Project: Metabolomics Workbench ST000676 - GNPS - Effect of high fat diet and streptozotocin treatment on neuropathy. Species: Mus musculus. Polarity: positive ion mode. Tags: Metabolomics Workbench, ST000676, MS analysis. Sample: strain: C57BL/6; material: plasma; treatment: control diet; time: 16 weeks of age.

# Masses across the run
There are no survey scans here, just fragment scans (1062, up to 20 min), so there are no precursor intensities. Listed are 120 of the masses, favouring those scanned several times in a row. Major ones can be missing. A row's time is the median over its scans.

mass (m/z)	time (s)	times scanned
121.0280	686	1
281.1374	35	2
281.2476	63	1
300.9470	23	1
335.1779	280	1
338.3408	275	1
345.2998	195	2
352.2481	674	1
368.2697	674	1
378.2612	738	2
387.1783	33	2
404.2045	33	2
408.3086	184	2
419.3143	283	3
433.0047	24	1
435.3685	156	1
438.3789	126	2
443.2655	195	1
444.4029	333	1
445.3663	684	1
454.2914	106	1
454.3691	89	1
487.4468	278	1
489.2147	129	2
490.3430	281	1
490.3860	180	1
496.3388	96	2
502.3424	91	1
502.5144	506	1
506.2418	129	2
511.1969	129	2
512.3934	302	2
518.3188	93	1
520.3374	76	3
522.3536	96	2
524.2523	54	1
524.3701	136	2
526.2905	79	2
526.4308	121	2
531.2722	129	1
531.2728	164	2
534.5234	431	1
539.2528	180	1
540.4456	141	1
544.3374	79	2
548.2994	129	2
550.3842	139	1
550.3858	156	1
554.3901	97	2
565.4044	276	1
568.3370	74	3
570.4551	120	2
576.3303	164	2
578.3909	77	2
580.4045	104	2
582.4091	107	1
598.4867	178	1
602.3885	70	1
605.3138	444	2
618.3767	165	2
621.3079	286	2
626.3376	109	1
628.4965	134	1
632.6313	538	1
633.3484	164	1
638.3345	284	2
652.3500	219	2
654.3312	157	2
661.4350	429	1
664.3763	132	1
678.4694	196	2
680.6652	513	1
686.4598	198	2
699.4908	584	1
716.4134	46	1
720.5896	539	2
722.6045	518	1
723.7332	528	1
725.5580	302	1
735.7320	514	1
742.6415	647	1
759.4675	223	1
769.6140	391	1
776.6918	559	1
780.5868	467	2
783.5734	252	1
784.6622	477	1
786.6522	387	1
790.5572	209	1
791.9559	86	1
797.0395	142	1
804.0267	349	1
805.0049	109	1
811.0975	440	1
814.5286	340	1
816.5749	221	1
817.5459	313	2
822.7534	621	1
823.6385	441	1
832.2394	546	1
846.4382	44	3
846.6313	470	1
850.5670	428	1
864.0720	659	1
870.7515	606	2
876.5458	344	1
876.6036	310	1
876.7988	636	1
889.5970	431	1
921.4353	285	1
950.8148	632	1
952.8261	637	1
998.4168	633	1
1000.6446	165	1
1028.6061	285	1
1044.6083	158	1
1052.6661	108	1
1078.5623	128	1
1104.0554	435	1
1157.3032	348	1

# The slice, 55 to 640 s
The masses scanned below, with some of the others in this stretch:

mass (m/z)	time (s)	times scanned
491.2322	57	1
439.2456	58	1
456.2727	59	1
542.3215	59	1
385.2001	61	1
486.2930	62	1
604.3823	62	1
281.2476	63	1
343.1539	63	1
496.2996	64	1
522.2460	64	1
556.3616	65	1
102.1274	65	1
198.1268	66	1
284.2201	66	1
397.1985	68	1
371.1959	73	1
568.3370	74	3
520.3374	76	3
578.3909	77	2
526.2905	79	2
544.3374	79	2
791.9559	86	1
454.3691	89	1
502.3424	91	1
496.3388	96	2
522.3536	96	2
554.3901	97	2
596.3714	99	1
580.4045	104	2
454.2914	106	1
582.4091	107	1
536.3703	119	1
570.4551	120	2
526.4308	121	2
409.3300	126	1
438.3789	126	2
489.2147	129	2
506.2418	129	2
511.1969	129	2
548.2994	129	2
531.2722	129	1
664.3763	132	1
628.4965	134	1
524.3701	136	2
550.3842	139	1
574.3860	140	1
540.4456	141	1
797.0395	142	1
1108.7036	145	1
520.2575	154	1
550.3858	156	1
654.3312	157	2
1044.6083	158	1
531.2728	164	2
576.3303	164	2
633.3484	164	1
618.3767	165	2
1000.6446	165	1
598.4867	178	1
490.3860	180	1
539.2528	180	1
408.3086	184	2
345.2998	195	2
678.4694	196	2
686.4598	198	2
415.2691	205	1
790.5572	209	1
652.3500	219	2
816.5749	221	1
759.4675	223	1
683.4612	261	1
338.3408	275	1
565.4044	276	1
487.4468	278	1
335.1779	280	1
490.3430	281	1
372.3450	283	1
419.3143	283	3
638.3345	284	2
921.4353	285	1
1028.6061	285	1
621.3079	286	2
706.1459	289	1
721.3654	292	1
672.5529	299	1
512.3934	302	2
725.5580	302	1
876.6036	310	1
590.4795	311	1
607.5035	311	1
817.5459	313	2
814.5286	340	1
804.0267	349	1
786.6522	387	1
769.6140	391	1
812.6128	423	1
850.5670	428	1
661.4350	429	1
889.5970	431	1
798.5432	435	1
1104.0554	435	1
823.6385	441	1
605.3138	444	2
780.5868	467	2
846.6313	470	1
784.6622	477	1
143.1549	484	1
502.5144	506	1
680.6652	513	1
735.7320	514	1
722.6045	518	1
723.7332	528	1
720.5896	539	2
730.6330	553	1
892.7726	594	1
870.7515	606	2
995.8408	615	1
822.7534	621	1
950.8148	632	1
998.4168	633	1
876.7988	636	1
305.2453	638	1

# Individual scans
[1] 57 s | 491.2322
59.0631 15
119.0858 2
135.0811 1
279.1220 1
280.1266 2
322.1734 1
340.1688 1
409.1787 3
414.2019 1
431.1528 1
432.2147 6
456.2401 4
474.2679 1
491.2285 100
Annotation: Small ions: 135.0811 C9H11O+, 119.0858 C9H11+. No confident formula. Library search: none.

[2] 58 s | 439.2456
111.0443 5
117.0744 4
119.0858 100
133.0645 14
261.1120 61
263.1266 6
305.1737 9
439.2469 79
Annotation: Ion formula probably C27H35O5+.
Peak assignments: 439.2469: C27H35O5+ (precursor) | 305.1737: C18H25O4+ | 263.1266: C15H19O4+ | 261.1120: C15H17O4+ | 133.0645: C9H9O+ | 119.0858: C9H11+ | 111.0443: C6H7O2+

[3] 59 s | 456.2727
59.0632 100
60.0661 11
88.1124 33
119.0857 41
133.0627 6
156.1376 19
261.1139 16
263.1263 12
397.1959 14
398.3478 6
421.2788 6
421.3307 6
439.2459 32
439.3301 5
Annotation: Precursor loses NH3 to 439.2459. Small ions: 119.0857 C9H11+, 88.1124 C5H14N+. No confident formula. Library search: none.

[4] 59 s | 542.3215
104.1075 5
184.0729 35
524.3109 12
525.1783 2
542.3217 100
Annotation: LPC 20:5, C28H48NO7P, [M+H]+; lysophosphatidylcholine by its class-specific fragments. Double-bond position and branching are not determined.
Peak assignments: 542.3217: C28H49NO7P+ (precursor) | 524.3109: C28H47NO6P+ (loss of H2O) | 184.0729: C5H15NO4P+ | 104.1075: C5H14NO+

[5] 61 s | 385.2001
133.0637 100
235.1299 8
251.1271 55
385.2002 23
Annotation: C23H29O5+; most likely C23H28O5 as [M+H]+. No structure assigned.
Peak assignments: 385.2002: C23H29O5+ (precursor) | 251.1271: C14H19O4+ | 133.0637: C9H9O+

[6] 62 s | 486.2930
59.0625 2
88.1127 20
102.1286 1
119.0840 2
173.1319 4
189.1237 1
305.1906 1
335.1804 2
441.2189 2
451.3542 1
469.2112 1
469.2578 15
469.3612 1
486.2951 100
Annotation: Small ions: 102.1286 C6H16N+, 88.1127 C5H14N+. No confident formula. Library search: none.

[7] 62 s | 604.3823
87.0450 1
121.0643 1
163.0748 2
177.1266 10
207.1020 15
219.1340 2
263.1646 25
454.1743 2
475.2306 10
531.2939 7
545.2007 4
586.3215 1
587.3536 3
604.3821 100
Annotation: Tentatively Cc1cc(CCC(=O)OCCOCCOCCOC(=O)CCc2cc(C)c(O)c(C(C)(C)C)c2)cc(C(C)(C)C)c1O (C34H50O8, [M+NH4]+). Class: Benzene and substituted derivatives.
Candidates for C34H50O8 [M+NH4]+, with the chance of each: Cc1cc(CCC(=O)OCCOCCOCCOC(=O)CCc2cc(C)c(O)c(C(C)(C)C)c2)cc(C(C)(C)C)c1O: 0.53 | Cc1cc(O)c(C(C)(C)C)cc1CCC(=O)OCCOCCOCCOC(=O)CCc1cc(C(C)(C)C)c(O)cc1C: 0.05 | other: 0.42
Peak assignments: 604.3821: C34H54NO8+ (precursor) | 587.3536: C34H51O8+ (loss of NH3) | 531.2939: C30H43O8+ (loss of C4H11N) | 475.2306: C26H35O8+ | 263.1646: C16H23O3+ | 207.1020: C12H15O3+ | 177.1266: C12H17O+ | 163.0748: C10H11O2+ | 121.0643: C8H9O+ | 87.0450: C4H7O2+

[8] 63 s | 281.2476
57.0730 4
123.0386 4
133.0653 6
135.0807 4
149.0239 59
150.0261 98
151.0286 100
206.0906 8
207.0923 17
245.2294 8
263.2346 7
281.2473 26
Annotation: Ion formula probably C18H33O2+. Another ion of the same compound would help confirm this. Much of the strong signal is not assigned to this ion.

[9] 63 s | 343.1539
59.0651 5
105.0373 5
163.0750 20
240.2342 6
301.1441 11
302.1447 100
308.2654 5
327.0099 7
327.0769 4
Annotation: Ion formula probably C20H23O5+.

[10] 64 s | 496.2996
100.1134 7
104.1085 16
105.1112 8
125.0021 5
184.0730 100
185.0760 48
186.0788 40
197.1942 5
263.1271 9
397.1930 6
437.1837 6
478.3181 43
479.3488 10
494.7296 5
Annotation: C23H47NO8P+; most likely C23H46NO8P as [M+H]+. No structure assigned.

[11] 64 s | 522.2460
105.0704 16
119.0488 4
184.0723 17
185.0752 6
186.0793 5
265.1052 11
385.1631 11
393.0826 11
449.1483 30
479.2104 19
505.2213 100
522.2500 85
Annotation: Precursor loses NH3 to 505.2213. Small ions: 105.0704 C8H9+. No confident formula. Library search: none.

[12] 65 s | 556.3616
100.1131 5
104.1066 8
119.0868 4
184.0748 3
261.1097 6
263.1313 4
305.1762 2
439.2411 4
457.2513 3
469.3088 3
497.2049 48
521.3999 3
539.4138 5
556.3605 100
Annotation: Small ions: 104.1066 C5H14NO+, 100.1131 C6H14N+. Often a marker: 104.1066 (choline); isomers are possible. No confident formula. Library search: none.

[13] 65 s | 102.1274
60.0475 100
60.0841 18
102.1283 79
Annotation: Ion formula probably C6H16N+.

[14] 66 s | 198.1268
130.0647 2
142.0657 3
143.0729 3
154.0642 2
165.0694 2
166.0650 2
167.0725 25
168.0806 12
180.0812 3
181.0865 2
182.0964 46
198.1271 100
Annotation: C14H16N+; most likely C14H15N as [M+H]+. No structure assigned.
Peak assignments: 198.1271: C14H16N+ (precursor) | 182.0964: C13H12N+ (loss of CH4) | 168.0806: C12H10N+ (loss of C2H6) | 154.0642: C11H8N+ (loss of C3H8) | 142.0657: C10H8N+ (loss of C4H8) | 130.0647: C9H8N+ (loss of C5H8)

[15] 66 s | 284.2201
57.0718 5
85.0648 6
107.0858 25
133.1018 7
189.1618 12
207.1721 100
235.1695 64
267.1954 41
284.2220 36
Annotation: The ion is C16H30NO3+. Class: Prenol lipids.
Peak assignments: 284.2220: C16H30NO3+ (precursor) | 267.1954: C16H27O3+ (loss of NH3) | 235.1695: C15H23O2+ | 133.1018: C10H13+ | 107.0858: C8H11+ | 85.0648: C5H9O+

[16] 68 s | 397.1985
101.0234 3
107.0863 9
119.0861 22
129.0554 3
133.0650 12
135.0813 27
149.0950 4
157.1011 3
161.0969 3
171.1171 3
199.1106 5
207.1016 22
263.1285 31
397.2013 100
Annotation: Ion formula probably C24H29O5+.
Candidates for C24H30O6 [M+H-H2O]+, with the chance of each: Dimethyldibenzylidene sorbitol, Cc1ccc(C2OC3COC(c4ccc(C)c(C)c4)OC3C(C(O)CO)O2)cc1C: 0.10 | Cc1cc(C)cc(C2OC3COC(c4cc(C)cc(C)c4)OC3C(C(O)CO)O2)c1: 0.03 | other: 0.87
Peak assignments: 397.2013: C24H29O5+ (precursor) | 263.1285: C15H19O4+ | 207.1016: C12H15O3+ | 199.1106: C14H15O+ | 171.1171: C13H15+ | 161.0969: C11H13O+ | 157.1011: C12H13+ | 149.0950: C10H13O+ | 135.0813: C9H11O+ | 133.0650: C9H9O+ | 129.0554: C6H9O3+ | 119.0861: C9H11+ | 107.0863: C8H11+ | 101.0234: C4H5O3+

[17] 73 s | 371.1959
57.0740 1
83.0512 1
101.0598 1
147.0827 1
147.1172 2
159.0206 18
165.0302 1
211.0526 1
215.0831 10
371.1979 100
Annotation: Reads as metal adduct ion.

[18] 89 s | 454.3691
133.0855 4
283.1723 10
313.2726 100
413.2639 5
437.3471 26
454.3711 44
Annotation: Ion formula probably C23H52NO7+.

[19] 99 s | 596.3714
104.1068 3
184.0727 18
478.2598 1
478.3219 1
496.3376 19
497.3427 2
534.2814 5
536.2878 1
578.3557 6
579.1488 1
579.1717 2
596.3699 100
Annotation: [M+H]+ of LPC 24:6, C32H54NO7P (rule-based lipid annotation). Double-bond position and branching are not determined.
Peak assignments: 596.3699: C32H55NO7P+ (precursor) | 496.3376: C24H51NO7P+ | 184.0727: C5H15NO4P+ | 104.1068: C5H14NO+

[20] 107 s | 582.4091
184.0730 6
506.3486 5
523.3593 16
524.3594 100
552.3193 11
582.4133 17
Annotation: Candidate ion formulas, none certain: C31H56N3O7+, score 0.08. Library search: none.

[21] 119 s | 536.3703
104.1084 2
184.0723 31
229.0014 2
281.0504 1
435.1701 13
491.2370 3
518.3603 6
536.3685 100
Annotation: [M+H]+ of LPC 19:1, C27H54NO7P (rule-based lipid annotation).
Peak assignments: 536.3685: C27H55NO7P+ (precursor) | 518.3603: C27H53NO6P+ (loss of H2O) | 184.0723: C5H15NO4P+

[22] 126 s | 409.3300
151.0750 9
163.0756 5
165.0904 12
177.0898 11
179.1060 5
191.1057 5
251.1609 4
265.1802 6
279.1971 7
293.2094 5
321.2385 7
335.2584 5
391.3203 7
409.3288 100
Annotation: Formula C25H44O4 ([M+H]+), rings plus double bonds: 4. No structure assigned.
Peak assignments: 409.3288: C25H45O4+ (precursor) | 391.3203: C25H43O3+ (loss of H2O) | 335.2584: C21H35O3+ (loss of C4H10O) | 293.2094: C18H29O3+ | 279.1971: C17H27O3+ | 265.1802: C16H25O3+ | 191.1057: C12H15O2+ | 179.1060: C11H15O2+ | 177.0898: C11H13O2+ | 165.0904: C10H13O2+ | 163.0756: C10H11O2+ | 151.0750: C9H11O2+

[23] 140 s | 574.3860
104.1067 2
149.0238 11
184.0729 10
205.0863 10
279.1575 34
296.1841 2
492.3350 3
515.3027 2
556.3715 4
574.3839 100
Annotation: Lipid: LPC 22:3 (C30H56NO7P, [M+H]+).
Peak assignments: 574.3839: C30H57NO7P+ (precursor) | 296.1841: C16H26NO4+ | 279.1575: C16H23O4+ | 205.0863: C12H13O3+ | 184.0729: C5H15NO4P+ | 149.0238: C8H5O3+ | 104.1067: C5H14NO+

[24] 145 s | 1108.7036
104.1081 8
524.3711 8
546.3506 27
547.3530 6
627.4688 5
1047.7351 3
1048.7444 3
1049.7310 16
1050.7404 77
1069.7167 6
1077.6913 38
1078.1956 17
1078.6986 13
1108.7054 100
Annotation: Precursor loses CH2O to 1078.6986. Small ions: 104.1081 C5H14NO+. No confident formula. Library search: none.

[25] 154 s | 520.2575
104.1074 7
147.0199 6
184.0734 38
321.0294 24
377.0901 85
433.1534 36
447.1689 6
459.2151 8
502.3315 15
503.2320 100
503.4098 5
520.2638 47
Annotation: Ion C28H39KN3O4+; neutral C28H39N3O4, RDBE 11; structure open.
Peak assignments: 503.2320: C28H36KN2O4+ (loss of NH3) | 447.1689: C24H28KN2O4+ (loss of C4H11N) | 433.1534: C23H26KN2O4+ (loss of C5H13N) | 377.0901: C19H18KN2O4+ | 321.0294: C15H10KN2O4+ | 104.1074: C5H14NO+

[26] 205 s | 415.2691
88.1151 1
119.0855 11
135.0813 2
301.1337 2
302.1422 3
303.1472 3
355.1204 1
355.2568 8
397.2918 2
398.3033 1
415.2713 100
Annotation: Small ions: 135.0813 C9H11O+, 119.0855 C9H11+. No confident formula. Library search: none.

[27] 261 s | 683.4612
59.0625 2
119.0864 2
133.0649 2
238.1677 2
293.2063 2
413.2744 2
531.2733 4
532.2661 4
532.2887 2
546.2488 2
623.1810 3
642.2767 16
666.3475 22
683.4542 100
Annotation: Small ions: 119.0864 C9H11+. No confident formula. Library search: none.

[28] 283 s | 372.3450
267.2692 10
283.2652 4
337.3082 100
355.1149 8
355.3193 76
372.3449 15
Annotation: The ion is C22H46NO3+.
Peak assignments: 372.3449: C22H46NO3+ (precursor) | 355.3193: C22H43O3+ (loss of NH3) | 337.3082: C22H41O2+ (loss of H2O + NH3) | 283.2652: C18H35O2+ (loss of C4H11NO) | 267.2692: C18H35O+

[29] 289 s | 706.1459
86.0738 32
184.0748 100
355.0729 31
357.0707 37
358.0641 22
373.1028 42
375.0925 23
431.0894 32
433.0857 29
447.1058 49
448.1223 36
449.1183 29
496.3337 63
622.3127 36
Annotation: No confident formula. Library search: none.

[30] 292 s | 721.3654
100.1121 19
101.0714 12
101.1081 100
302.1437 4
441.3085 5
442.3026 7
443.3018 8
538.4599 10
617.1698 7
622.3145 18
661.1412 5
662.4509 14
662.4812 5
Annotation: Small ions: 101.1081 C5H13N2+, 101.0714 C4H9N2O+, 100.1121 C6H14N+. Candidate ion formulas, none certain: C38H54N2NaO10+, score 0.13. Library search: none.

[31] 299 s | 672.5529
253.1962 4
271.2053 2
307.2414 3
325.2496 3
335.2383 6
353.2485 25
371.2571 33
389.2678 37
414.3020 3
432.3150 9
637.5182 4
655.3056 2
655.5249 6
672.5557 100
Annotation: Best formula C42H70O5 as [M+NH4]+; not identified further.
Peak assignments: 672.5557: C42H74NO5+ (precursor) | 655.5249: C42H71O5+ (loss of NH3) | 637.5182: C42H69O4+ (loss of H2O + NH3) | 414.3020: C26H40NO3+ | 389.2678: C24H37O4+ | 371.2571: C24H35O3+ | 353.2485: C24H33O2+ | 335.2383: C24H31O+ | 307.2414: C23H31+ | 271.2053: C19H27O+ | 253.1962: C19H25+

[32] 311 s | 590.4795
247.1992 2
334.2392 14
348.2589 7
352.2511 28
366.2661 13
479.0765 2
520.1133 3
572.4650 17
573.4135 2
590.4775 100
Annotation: C33H68NO5S+; most likely C33H67NO5S as [M+H]+. No structure assigned. Class: Fatty Acyls.
Candidates for C33H67NO5S [M+H]+, with the chance of each: 2-(hexadecanoylamino)-3-hydroxyheptadecane-1-sulfonic acid, CCCCCCCCCCCCCCCC(=O)NC(CS(=O)(=O)O)C(O)CCCCCCCCCCCCCC: 0.46 | CC(C)CCCCCCCCCCCCC(=O)NC(CS(=O)(=O)O)C(O)CCCCCCCCCCCC(C)C (in silico): 0.04 | other: 0.50
Peak assignments: 590.4775: C33H68NO5S+ (precursor) | 366.2661: C18H40NO4S+ | 352.2511: C17H38NO4S+ | 348.2589: C18H38NO3S+ | 334.2392: C17H36NO3S+

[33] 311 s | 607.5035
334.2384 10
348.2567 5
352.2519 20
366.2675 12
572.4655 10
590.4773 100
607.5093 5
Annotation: Comes out with scan 32, and together they fit one molecule, C33H67NO5S, as [M+H]+ there and [M+NH4]+ here. The ion is then C33H71N2O5S+.
Peak assignments: 607.5093: C33H71N2O5S+ (precursor) | 590.4773: C33H68NO5S+ (loss of NH3) | 366.2675: C18H40NO4S+ | 352.2519: C17H38NO4S+ | 348.2567: C18H38NO3S+

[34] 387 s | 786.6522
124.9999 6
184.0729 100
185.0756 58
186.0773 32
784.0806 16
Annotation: The ion is C45H90N2O6P+. The selected precursor is its M+1 isotope peak.

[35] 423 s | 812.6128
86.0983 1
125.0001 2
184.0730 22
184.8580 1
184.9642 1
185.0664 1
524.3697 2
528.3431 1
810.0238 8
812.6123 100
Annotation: PC 38:3, C46H86NO8P, [M+H]+; phosphatidylcholine by its class-specific fragments.
Peak assignments: 812.6123: C46H87NO8P+ (precursor) | 528.3431: C28H51NO6P+ | 524.3697: C26H55NO7P+ | 184.0730: C5H15NO4P+ | 125.0001: C2H6O4P+

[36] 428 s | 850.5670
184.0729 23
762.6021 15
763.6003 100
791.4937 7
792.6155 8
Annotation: Appears at about the same time as scan 35, and together they fit one molecule, C46H86NO8P, as [M+H]+ there and [M+K]+ here. That would make the ion C46H86KNO8P+.
Peak assignments: 791.4937: C43H77KO8P+ (loss of C3H9N) | 763.6003: C46H84O6P+ (loss of H2KNO2)

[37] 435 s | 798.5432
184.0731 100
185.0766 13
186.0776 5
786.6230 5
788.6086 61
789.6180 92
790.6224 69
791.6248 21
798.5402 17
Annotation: The ion is C45H78NNaO7P+. Another ion of the same compound would help confirm this.

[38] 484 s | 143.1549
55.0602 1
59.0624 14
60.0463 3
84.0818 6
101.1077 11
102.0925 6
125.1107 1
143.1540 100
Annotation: C8H19N2+; most likely C8H18N2 as [M+H]+. No structure assigned.

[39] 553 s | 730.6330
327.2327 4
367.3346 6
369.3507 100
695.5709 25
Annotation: Candidate ion formulas, none certain: C46H84NO5+, score 0.66. If right, neutral C46H80O5, [M+NH4]+. If C46H84NO5+: fragments: 369.3507 C27H45+, 367.3346 C27H43+, 327.2327 C22H31O2+. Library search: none.

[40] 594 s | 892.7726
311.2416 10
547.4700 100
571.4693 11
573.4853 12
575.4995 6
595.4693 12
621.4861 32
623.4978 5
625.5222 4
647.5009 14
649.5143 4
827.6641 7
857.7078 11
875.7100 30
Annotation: Ion formula probably C58H102NO5+.
Peak assignments: 649.5143: C43H69O4+ | 625.5222: C41H69O4+ | 621.4861: C41H65O4+ | 595.4693: C39H63O4+ | 575.4995: C37H67O4+ | 573.4853: C37H65O4+ | 571.4693: C37H63O4+ | 547.4700: C35H63O4+

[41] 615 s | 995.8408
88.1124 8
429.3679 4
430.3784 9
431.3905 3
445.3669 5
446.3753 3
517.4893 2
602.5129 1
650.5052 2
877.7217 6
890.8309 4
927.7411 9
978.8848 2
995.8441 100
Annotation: Ion formula probably C67H111O5+.

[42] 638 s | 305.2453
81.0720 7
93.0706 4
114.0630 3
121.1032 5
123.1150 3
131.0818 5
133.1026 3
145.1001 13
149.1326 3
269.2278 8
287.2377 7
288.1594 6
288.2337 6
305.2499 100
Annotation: The ion is C20H33O2+.

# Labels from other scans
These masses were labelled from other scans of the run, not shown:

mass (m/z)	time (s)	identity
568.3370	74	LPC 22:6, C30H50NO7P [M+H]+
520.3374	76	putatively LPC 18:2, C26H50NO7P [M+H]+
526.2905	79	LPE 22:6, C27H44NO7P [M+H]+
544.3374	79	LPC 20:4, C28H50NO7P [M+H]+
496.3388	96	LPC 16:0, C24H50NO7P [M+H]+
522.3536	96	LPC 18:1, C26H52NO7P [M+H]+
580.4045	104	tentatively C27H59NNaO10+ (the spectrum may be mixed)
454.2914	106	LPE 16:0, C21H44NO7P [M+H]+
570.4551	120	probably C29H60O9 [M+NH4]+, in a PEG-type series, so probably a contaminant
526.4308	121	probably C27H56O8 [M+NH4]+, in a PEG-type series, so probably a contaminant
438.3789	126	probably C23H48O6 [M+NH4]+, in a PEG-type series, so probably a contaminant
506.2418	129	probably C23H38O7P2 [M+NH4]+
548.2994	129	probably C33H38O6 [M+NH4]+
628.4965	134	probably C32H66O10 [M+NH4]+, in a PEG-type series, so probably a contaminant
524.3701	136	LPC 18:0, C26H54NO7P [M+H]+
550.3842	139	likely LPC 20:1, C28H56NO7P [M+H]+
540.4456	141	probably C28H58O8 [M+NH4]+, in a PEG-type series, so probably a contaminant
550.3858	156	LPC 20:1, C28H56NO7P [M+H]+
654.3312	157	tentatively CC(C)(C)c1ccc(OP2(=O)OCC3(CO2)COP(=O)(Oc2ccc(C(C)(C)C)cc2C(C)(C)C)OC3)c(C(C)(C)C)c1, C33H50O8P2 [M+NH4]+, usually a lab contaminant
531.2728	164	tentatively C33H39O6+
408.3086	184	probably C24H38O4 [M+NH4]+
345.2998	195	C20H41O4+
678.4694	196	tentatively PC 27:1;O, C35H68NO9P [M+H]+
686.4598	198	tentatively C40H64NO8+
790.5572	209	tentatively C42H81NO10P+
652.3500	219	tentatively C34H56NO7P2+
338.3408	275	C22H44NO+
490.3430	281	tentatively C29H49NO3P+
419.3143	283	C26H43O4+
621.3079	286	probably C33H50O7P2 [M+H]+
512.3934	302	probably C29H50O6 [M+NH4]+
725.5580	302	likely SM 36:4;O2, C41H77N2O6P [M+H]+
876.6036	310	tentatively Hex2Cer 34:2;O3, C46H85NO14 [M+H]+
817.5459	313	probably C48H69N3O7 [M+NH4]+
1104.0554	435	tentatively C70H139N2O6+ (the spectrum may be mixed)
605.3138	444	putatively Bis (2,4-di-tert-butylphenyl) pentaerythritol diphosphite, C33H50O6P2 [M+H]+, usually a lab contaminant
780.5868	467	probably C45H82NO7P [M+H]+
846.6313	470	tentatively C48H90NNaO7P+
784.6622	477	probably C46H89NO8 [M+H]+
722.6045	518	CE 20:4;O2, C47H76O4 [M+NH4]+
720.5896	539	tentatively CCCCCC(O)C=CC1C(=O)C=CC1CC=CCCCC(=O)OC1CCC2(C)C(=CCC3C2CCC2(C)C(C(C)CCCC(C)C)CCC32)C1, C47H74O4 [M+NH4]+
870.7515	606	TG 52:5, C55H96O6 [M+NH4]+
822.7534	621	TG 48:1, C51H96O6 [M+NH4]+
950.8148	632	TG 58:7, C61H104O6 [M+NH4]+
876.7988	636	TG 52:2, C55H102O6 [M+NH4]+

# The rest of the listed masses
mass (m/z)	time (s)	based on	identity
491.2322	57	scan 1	unassigned
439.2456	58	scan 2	tentatively C27H35O5+
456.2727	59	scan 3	unassigned
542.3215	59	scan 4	LPC 20:5, C28H48NO7P [M+H]+
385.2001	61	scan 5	probably C23H28O5 [M+H]+
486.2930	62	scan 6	unassigned
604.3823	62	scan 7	tentatively Cc1cc(CCC(=O)OCCOCCOCCOC(=O)CCc2cc(C)c(O)c(C(C)(C)C)c2)cc(C(C)(C)C)c1O, C34H50O8 [M+NH4]+, usually a lab contaminant
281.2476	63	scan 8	tentatively C18H33O2+ (the spectrum may be mixed)
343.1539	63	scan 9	tentatively C20H23O5+
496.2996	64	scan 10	probably C23H46NO8P [M+H]+
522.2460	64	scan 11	unassigned
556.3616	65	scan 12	unassigned
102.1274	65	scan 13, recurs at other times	tentatively C6H16N+ (perhaps background, or a peak's tail)
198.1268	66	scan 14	probably C14H15N [M+H]+
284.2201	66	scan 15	C16H30NO3+
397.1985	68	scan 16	tentatively C24H29O5+
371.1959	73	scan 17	probably a metal adduct ion
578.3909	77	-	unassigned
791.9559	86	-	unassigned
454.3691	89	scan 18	tentatively C23H52NO7+
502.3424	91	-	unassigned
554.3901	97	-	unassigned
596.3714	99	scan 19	LPC 24:6, C32H54NO7P [M+H]+
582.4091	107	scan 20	unassigned
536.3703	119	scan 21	LPC 19:1, C27H54NO7P [M+H]+
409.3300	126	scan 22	probably C25H44O4 [M+H]+
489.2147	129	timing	probably [M+H]+ of the molecule that gives 506.2418 (C23H38O7P2)
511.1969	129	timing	probably [M+Na]+ of the molecule that gives 506.2418 (C23H38O7P2)
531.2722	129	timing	probably [M+H]+ of the molecule that gives 548.2994 (C33H38O6)
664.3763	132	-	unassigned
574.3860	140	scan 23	LPC 22:3, C30H56NO7P [M+H]+
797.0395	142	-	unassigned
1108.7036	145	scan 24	unassigned
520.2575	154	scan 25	C28H39KN3O4+
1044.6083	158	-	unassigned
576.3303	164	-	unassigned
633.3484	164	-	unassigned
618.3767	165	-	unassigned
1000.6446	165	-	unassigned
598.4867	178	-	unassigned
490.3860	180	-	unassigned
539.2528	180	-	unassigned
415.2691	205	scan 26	unassigned
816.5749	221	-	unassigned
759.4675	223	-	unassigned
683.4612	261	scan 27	unassigned
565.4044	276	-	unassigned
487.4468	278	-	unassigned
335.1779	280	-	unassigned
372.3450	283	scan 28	C22H46NO3+
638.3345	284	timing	probably [M+NH4]+ of the molecule that gives 621.3079 (C33H50O7P2)
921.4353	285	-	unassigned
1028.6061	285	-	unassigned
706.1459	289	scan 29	unassigned
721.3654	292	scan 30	unassigned
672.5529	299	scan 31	probably C42H70O5 [M+NH4]+
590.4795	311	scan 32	probably C33H67NO5S [M+H]+
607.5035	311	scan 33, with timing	probably [M+NH4]+ of the molecule that gives 590.4795 (C33H67NO5S)
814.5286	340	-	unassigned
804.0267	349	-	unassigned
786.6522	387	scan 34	perhaps an isotope peak of C45H90N2O6P+
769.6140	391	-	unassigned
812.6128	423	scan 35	PC 38:3, C46H86NO8P [M+H]+
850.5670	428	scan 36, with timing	probably [M+K]+ of the molecule that gives 812.6128 (PC 38:3)
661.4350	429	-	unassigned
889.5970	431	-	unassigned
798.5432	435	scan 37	probably C45H78NNaO7P+
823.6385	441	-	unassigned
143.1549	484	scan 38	probably C8H18N2 [M+H]+
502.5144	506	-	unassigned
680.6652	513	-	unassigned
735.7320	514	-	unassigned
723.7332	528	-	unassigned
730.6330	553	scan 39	unassigned
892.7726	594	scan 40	tentatively C58H102NO5+
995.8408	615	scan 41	tentatively C67H111O5+
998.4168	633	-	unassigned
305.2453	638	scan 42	probably C20H33O2+

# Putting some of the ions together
- At 129 s, 3 masses probably come from one molecule, C23H38O7P2: 506.2418 [M+NH4]+, 489.2147 [M+H]+ and 511.1969 [M+Na]+.
- At 129 s, 2 masses probably come from one molecule, C33H38O6: 548.2994 [M+NH4]+ and 531.2722 [M+H]+.
- At 286 s, 2 masses probably come from one molecule, C33H50O7P2: 621.3079 [M+H]+ and 638.3345 [M+NH4]+.
- At 311 s, 2 masses probably come from one molecule, C33H67NO5S: 590.4795 [M+H]+ and 607.5035 [M+NH4]+.
- At 423 s, 2 masses probably come from one molecule, PC 38:3 (C46H86NO8P): 812.6128 [M+H]+ and 850.5670 [M+K]+.